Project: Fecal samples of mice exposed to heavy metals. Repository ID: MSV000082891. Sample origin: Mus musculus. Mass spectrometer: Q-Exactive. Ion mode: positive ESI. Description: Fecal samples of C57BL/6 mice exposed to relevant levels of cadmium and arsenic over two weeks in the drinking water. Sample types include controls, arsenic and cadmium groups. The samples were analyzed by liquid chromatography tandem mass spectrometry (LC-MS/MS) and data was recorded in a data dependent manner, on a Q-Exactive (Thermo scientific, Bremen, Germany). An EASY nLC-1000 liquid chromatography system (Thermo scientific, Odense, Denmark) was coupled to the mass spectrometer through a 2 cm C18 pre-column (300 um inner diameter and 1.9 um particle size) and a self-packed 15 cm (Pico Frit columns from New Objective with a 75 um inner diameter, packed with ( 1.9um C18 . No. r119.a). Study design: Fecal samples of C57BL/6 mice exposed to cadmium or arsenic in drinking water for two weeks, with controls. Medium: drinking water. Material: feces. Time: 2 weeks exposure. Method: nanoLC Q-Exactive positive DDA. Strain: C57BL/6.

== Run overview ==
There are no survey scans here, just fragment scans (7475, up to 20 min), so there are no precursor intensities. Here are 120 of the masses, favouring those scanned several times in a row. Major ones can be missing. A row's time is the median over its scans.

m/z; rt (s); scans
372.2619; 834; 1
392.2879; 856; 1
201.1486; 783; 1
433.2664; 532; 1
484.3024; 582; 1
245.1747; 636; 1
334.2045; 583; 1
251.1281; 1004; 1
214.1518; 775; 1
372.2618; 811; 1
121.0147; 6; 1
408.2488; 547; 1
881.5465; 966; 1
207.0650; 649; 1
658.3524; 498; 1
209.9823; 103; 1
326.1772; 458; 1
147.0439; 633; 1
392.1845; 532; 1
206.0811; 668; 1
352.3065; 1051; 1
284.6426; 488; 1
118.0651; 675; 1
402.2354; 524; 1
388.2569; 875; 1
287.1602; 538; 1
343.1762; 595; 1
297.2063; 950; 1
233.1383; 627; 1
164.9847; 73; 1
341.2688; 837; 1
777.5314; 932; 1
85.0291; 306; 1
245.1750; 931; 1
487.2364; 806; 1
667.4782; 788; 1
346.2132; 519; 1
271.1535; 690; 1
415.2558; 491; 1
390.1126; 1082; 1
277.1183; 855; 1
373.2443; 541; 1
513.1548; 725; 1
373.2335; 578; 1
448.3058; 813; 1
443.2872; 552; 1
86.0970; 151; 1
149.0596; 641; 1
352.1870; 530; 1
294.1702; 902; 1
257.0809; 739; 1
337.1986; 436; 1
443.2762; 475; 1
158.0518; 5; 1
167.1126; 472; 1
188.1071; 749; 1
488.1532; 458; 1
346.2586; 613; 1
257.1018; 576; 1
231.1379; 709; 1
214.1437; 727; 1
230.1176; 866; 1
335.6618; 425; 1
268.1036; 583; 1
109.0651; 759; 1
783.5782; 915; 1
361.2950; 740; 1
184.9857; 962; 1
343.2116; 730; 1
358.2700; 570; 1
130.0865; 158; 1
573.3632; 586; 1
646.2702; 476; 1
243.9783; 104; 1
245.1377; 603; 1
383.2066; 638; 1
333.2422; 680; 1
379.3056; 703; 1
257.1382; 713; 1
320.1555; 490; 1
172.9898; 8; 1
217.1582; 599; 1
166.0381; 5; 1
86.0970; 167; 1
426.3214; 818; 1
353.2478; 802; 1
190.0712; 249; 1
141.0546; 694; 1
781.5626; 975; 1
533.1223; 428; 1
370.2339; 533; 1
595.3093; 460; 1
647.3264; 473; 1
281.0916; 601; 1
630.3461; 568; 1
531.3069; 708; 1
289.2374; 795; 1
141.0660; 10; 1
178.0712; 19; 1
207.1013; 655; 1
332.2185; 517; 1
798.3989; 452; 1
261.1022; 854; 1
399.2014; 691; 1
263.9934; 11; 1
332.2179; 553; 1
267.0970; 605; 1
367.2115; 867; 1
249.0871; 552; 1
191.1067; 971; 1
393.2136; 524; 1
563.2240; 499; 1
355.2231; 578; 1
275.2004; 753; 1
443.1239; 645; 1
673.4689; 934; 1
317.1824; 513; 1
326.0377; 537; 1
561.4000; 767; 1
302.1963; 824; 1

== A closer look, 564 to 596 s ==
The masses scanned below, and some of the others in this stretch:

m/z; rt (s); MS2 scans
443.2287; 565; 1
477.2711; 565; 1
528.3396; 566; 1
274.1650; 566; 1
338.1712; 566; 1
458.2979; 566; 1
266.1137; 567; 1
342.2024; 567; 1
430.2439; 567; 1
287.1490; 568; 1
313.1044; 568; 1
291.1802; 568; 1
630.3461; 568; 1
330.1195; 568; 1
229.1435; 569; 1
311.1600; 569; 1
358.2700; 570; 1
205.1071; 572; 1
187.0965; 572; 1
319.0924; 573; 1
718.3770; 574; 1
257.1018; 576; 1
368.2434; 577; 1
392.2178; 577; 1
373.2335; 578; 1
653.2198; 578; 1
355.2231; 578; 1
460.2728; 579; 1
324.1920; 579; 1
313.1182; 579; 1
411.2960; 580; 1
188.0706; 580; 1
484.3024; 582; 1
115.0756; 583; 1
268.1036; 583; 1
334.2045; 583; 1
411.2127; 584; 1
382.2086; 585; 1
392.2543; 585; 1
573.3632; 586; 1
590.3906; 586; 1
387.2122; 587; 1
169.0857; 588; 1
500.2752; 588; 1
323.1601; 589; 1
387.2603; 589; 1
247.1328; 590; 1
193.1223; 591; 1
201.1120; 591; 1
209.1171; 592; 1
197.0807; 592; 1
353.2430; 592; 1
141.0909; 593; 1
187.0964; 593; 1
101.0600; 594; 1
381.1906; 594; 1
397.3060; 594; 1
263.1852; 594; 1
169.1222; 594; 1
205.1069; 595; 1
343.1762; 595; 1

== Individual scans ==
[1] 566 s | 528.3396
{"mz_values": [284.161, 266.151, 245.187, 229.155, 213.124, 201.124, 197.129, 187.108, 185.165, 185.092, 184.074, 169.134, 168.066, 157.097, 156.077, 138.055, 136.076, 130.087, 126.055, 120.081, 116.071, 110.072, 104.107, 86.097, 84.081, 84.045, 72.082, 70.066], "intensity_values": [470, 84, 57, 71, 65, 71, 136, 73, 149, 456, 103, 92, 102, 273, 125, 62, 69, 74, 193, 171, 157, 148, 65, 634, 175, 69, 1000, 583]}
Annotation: C25H46N5O7+; most likely C25H45N5O7 as [M+H]+. No structure assigned.

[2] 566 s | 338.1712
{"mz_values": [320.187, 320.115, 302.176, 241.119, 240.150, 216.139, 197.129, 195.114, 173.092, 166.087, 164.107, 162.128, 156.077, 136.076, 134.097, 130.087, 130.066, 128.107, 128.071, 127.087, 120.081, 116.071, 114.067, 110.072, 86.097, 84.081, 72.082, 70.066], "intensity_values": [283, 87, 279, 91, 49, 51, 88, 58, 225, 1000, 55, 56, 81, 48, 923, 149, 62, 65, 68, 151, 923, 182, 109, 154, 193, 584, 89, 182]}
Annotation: C16H24N3O5+; most likely C16H23N3O5 as [M+H]+. No structure assigned.

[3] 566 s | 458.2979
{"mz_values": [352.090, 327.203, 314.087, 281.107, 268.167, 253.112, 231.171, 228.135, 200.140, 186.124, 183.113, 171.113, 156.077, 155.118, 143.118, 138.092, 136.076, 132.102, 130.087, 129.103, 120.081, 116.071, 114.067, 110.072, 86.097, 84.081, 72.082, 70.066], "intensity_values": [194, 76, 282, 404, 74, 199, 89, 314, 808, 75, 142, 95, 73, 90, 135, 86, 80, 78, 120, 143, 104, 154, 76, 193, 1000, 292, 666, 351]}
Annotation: Low-mass fragments fit 110.072 C5H8N3+, 86.097 C5H12N+, 84.081 C5H10N+, 72.082 C4H10N+, 70.066 C4H8N+. Candidate ion formulas, none certain: C21H40N5O6+, score 0.08. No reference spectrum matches.

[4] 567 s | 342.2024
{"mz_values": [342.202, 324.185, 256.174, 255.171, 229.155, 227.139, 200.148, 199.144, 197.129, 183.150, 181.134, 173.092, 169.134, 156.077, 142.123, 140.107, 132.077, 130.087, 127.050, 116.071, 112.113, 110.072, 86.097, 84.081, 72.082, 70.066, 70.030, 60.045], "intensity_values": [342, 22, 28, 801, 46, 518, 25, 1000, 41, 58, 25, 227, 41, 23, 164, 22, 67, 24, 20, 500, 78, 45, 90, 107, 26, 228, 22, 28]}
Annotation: C16H28N3O5+; most likely C16H27N3O5 as [M+H]+. No structure assigned. A better scan would help confirm this.

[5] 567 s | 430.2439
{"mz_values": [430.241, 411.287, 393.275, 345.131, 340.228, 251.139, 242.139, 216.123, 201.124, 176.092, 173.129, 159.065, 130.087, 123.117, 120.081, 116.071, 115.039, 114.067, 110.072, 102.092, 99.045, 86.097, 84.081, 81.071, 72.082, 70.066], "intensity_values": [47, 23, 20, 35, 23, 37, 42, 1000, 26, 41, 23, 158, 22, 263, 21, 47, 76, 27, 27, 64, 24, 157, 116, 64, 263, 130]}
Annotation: Tentative composition C21H36NO8+.
Chance of each structure for C21H35NO8 [M+H]+:
  CC1(C)CC(OC(=O)CCCC(=O)O)CC(C)(C)N1CCOC(=O)CCCC(=O)O (in silico) (14%)
  something else (86%)

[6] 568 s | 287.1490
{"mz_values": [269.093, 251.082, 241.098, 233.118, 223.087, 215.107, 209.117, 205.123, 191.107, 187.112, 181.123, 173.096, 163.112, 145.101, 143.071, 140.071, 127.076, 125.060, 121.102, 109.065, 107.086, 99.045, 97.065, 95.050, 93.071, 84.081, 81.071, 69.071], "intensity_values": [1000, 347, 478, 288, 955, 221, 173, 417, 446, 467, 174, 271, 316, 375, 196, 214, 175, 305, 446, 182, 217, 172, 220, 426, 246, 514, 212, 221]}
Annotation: Neutral losses: 3 H2O to 233.118, C6H12O6 to 107.086. Low-mass fragments fit 121.102 C9H13+, 95.050 C6H7O+, 93.071 C7H9+, 84.081 C5H10N+, 69.071 C5H9+. No confident formula. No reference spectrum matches.

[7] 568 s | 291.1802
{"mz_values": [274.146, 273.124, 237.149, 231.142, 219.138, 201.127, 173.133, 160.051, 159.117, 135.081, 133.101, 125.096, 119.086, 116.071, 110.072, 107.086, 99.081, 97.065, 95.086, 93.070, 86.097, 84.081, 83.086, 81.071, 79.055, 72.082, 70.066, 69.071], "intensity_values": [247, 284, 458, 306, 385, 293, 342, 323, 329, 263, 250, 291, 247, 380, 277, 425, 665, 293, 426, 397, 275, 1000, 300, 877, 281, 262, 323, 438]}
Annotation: Neutral losses: 3 H2O to 237.149. Low-mass fragments fit 99.081 C6H11O+, 95.086 C7H11+, 84.081 C5H10N+, 81.071 C6H9+, 69.071 C5H9+. No confident formula. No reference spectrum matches.

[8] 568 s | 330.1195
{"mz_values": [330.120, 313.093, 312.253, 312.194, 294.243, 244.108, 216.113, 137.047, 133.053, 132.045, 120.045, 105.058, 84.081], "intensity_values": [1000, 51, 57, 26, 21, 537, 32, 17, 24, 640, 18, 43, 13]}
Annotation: Candidate ion formulas, none certain: C11H22N3NaO5P+, score 0.39. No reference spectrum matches.

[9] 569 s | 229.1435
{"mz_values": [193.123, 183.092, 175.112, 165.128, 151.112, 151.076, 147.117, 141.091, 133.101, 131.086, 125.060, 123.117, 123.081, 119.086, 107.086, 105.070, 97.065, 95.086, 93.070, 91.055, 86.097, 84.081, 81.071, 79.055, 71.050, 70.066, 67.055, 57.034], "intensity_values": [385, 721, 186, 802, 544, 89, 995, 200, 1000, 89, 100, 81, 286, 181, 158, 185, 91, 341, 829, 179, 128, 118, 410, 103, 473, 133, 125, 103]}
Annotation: Neutral losses: 2 H2O to 193.123, 3 H2O to 175.112, CH2O2 + H2O to 165.128. Low-mass fragments fit 107.086 C8H11+, 95.086 C7H11+, 93.070 C7H9+, 81.071 C6H9+, 71.050 C4H7O+. No confident formula. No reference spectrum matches.

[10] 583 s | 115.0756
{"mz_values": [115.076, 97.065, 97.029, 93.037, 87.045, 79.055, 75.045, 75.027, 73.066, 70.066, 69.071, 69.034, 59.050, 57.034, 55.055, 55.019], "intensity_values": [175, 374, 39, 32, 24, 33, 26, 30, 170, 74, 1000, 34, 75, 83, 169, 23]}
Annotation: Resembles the [M+H]+ spectrum of Mevalolactone (CC1(O)CCOC(=O)C1, m/z 131.0703); the precursor differs by -O. Formula C6H10O2, [M+H]+. Suggests one oxygen fewer (a deoxy form). The formula is firmer than the structure.

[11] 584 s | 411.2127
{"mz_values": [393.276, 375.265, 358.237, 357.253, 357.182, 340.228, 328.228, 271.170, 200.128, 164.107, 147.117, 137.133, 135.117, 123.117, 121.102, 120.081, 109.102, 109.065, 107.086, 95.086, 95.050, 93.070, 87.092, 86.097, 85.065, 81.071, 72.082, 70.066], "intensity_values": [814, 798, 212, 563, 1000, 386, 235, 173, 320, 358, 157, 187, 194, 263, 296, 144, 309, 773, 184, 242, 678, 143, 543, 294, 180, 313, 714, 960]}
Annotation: Neutral losses: 3 H2O to 357.182. C20H31N2O7+; most likely C20H30N2O7 as [M+H]+. No structure assigned. Likely class: Carboxylic acids and derivatives. A better scan would help confirm this.

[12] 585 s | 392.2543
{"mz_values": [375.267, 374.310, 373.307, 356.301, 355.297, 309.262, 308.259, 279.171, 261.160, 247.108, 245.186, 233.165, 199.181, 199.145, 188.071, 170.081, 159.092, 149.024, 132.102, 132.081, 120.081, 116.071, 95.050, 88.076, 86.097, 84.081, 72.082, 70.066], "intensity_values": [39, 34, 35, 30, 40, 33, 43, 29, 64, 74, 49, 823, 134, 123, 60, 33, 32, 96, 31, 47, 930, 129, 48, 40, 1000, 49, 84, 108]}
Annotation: C21H34N3O4+; most likely C21H33N3O4 as [M+H]+. No structure assigned.
Chance of each structure for C21H33N3O4 [M+H]+:
  Ile-Phe-Ile, CCC(C)C(N)C(=O)NC(Cc1ccccc1)C(=O)NC(C(=O)O)C(C)CC (9%)
  Leu-Phe-Ile, CCC(C)C(NC(=O)C(Cc1ccccc1)NC(=O)C(N)CC(C)C)C(=O)O (7%)
  Leu-Phe-Leu, CC(C)CC(N)C(=O)NC(Cc1ccccc1)C(=O)NC(CC(C)C)C(=O)O (5%)
  Ile-Phe-Leu, CCC(C)C(N)C(=O)NC(Cc1ccccc1)C(=O)NC(CC(C)C)C(=O)O (3%)
  something else (76%)

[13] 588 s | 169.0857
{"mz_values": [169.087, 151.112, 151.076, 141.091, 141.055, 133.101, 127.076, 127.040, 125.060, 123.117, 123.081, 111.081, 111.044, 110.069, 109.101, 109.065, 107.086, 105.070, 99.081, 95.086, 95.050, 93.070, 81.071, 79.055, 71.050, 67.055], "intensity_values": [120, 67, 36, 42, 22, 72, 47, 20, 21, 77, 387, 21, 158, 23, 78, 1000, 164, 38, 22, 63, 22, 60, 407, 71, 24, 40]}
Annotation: C9H13O3+; most likely C9H12O3 as [M+H]+. No structure assigned.
Chance of each structure for C9H12O3 [M+H]+:
  3-methyl-2-(3-oxobutyl)-2H-furan-5-one, CC(=O)CCC1OC(=O)C=C1C (22%)
  3,5-dimethyl-5-(2-oxopropyl)furan-2-one, CC(=O)CC1(C)C=C(C)C(=O)O1 (10%)
  CC(=O)CCC1=C(C)COC1=O (in silico) (5%)
  something else (63%)

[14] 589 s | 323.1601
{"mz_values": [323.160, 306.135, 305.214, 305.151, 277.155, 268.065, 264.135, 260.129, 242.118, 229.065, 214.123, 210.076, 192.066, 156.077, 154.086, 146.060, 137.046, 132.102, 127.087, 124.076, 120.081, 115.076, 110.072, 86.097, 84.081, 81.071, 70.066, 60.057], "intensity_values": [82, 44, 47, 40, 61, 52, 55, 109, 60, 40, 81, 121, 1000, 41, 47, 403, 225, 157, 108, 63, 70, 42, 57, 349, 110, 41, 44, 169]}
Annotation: C16H23N2O5+; most likely C16H22N2O5 as [M+H]+. No structure assigned.

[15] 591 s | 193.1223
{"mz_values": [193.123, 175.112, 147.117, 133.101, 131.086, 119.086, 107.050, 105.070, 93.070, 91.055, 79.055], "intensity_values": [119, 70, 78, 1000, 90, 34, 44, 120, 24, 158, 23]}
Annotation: The ion is C12H17O2+.

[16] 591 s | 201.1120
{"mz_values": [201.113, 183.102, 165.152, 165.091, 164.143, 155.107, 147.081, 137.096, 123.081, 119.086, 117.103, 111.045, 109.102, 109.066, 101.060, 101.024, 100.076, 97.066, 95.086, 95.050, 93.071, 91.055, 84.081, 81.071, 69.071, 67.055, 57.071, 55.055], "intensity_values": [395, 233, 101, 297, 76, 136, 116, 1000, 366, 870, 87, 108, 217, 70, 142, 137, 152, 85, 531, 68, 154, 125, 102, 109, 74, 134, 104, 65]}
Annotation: Formula only (level 4): ion C10H17O4+; adduct uncertain.

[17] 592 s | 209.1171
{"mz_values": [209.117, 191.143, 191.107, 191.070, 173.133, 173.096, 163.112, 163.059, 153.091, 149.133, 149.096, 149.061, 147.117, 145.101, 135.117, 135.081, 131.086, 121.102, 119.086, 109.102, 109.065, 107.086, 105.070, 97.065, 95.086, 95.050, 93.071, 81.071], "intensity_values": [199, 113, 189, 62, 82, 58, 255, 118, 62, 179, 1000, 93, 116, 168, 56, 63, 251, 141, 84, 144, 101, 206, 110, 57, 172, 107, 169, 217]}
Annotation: The ion is C12H17O3+.

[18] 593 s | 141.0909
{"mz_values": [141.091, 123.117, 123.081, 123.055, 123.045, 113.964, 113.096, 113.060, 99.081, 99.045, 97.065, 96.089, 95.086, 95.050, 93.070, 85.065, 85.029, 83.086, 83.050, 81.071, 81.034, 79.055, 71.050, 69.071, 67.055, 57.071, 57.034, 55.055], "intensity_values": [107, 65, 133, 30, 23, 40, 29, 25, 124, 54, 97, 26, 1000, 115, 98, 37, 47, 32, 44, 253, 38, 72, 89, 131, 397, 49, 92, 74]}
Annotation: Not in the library, but it fragments like FA 9:2 offset by -14.0157 = -CH2. Formula C8H12O2, [M+H]+. Suggests one CH2 fewer (demethylated form or lower homolog). The formula is firmer than the structure.

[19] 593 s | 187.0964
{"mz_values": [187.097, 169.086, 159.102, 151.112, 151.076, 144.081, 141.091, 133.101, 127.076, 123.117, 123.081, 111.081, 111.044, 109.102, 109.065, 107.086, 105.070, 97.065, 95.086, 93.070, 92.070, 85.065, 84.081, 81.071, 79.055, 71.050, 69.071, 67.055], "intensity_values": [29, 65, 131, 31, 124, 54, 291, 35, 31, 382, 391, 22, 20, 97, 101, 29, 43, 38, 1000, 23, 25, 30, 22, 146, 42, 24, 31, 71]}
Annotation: C9H15O4+; most likely C9H14O4 as [M+H]+. No structure assigned.

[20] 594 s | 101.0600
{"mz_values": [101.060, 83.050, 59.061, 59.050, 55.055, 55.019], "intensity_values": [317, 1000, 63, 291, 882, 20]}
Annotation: The ion is C5H9O2+. Likely class: Lactones.

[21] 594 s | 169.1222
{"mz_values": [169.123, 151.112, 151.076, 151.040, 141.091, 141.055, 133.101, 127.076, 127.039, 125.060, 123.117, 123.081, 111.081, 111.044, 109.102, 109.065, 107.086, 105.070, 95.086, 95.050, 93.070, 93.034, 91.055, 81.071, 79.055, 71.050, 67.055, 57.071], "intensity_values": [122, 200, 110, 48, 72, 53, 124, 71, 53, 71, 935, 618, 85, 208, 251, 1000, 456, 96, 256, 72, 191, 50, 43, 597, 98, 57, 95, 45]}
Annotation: The ion is C10H17O2+.

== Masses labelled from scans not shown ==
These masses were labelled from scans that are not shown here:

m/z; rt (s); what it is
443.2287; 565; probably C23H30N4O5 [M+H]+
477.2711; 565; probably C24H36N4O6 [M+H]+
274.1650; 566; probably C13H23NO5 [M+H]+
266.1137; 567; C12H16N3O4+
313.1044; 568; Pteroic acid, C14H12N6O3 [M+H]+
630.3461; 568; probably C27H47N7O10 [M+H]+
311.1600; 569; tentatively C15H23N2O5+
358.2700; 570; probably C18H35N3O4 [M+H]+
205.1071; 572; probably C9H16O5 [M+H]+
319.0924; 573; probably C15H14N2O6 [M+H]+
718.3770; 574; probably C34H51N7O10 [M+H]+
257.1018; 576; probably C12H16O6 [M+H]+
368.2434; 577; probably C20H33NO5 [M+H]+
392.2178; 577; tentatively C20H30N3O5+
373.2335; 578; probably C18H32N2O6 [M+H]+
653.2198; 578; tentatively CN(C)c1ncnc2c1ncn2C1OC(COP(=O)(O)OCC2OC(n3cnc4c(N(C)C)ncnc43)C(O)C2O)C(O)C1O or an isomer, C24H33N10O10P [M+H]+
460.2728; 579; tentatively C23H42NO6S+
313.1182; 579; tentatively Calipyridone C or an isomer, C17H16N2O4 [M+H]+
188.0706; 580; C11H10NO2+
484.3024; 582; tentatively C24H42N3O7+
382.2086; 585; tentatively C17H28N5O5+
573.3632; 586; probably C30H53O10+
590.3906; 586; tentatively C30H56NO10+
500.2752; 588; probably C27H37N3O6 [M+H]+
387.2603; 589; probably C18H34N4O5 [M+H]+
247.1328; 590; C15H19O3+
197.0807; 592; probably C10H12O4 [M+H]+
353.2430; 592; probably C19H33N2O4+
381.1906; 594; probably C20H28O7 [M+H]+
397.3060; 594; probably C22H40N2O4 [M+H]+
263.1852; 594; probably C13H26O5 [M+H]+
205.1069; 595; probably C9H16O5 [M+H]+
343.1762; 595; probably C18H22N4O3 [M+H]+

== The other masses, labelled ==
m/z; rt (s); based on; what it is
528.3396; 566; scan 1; probably C25H45N5O7 [M+H]+
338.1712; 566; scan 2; probably C16H23N3O5 [M+H]+
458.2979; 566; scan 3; unknown
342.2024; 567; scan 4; probably C16H27N3O5 [M+H]+
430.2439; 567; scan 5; tentatively C21H36NO8+
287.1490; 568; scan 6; unknown
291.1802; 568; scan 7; unknown
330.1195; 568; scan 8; unknown
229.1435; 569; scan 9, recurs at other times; unknown (perhaps background, or a peak's tail)
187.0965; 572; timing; probably [M+H-H2O]+ of the molecule that gives 205.1071 (C9H16O5)
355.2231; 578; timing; probably [M+H-H2O]+ of the molecule that gives 373.2335 (C18H32N2O6)
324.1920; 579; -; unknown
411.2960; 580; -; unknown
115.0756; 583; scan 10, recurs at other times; probably C6H10O2 [M+H]+ (perhaps background, or a peak's tail)
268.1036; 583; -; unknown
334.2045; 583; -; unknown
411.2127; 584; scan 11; probably C20H30N2O7 [M+H]+
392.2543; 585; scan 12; probably C21H33N3O4 [M+H]+
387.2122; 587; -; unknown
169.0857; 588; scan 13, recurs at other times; probably C9H12O3 [M+H]+ (perhaps background, or a peak's tail)
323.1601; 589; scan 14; probably C16H22N2O5 [M+H]+
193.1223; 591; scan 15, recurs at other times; C12H17O2+ (perhaps background, or a peak's tail)
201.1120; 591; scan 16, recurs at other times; C10H17O4+ (perhaps background, or a peak's tail)
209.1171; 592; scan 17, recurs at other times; C12H17O3+ (perhaps background, or a peak's tail)
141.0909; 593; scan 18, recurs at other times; probably C8H12O2 [M+H]+ (perhaps background, or a peak's tail)
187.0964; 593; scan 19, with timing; probably [M+H-H2O]+ of the molecule that gives 205.1069 (C9H16O5)
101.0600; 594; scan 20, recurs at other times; C5H9O2+ (perhaps background, or a peak's tail)
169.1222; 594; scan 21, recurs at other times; C10H17O2+ (perhaps background, or a peak's tail)

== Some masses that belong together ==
- At 572 s, 2 masses probably come from one molecule, C9H16O5: 205.1071 [M+H]+ and 187.0965 [M+H-H2O]+.
- At 578 s, 2 masses probably come from one molecule, C18H32N2O6: 373.2335 [M+H]+ and 355.2231 [M+H-H2O]+.
- At 595 s, 2 masses probably come from one molecule, C9H16O5: 205.1069 [M+H]+ and 187.0964 [M+H-H2O]+.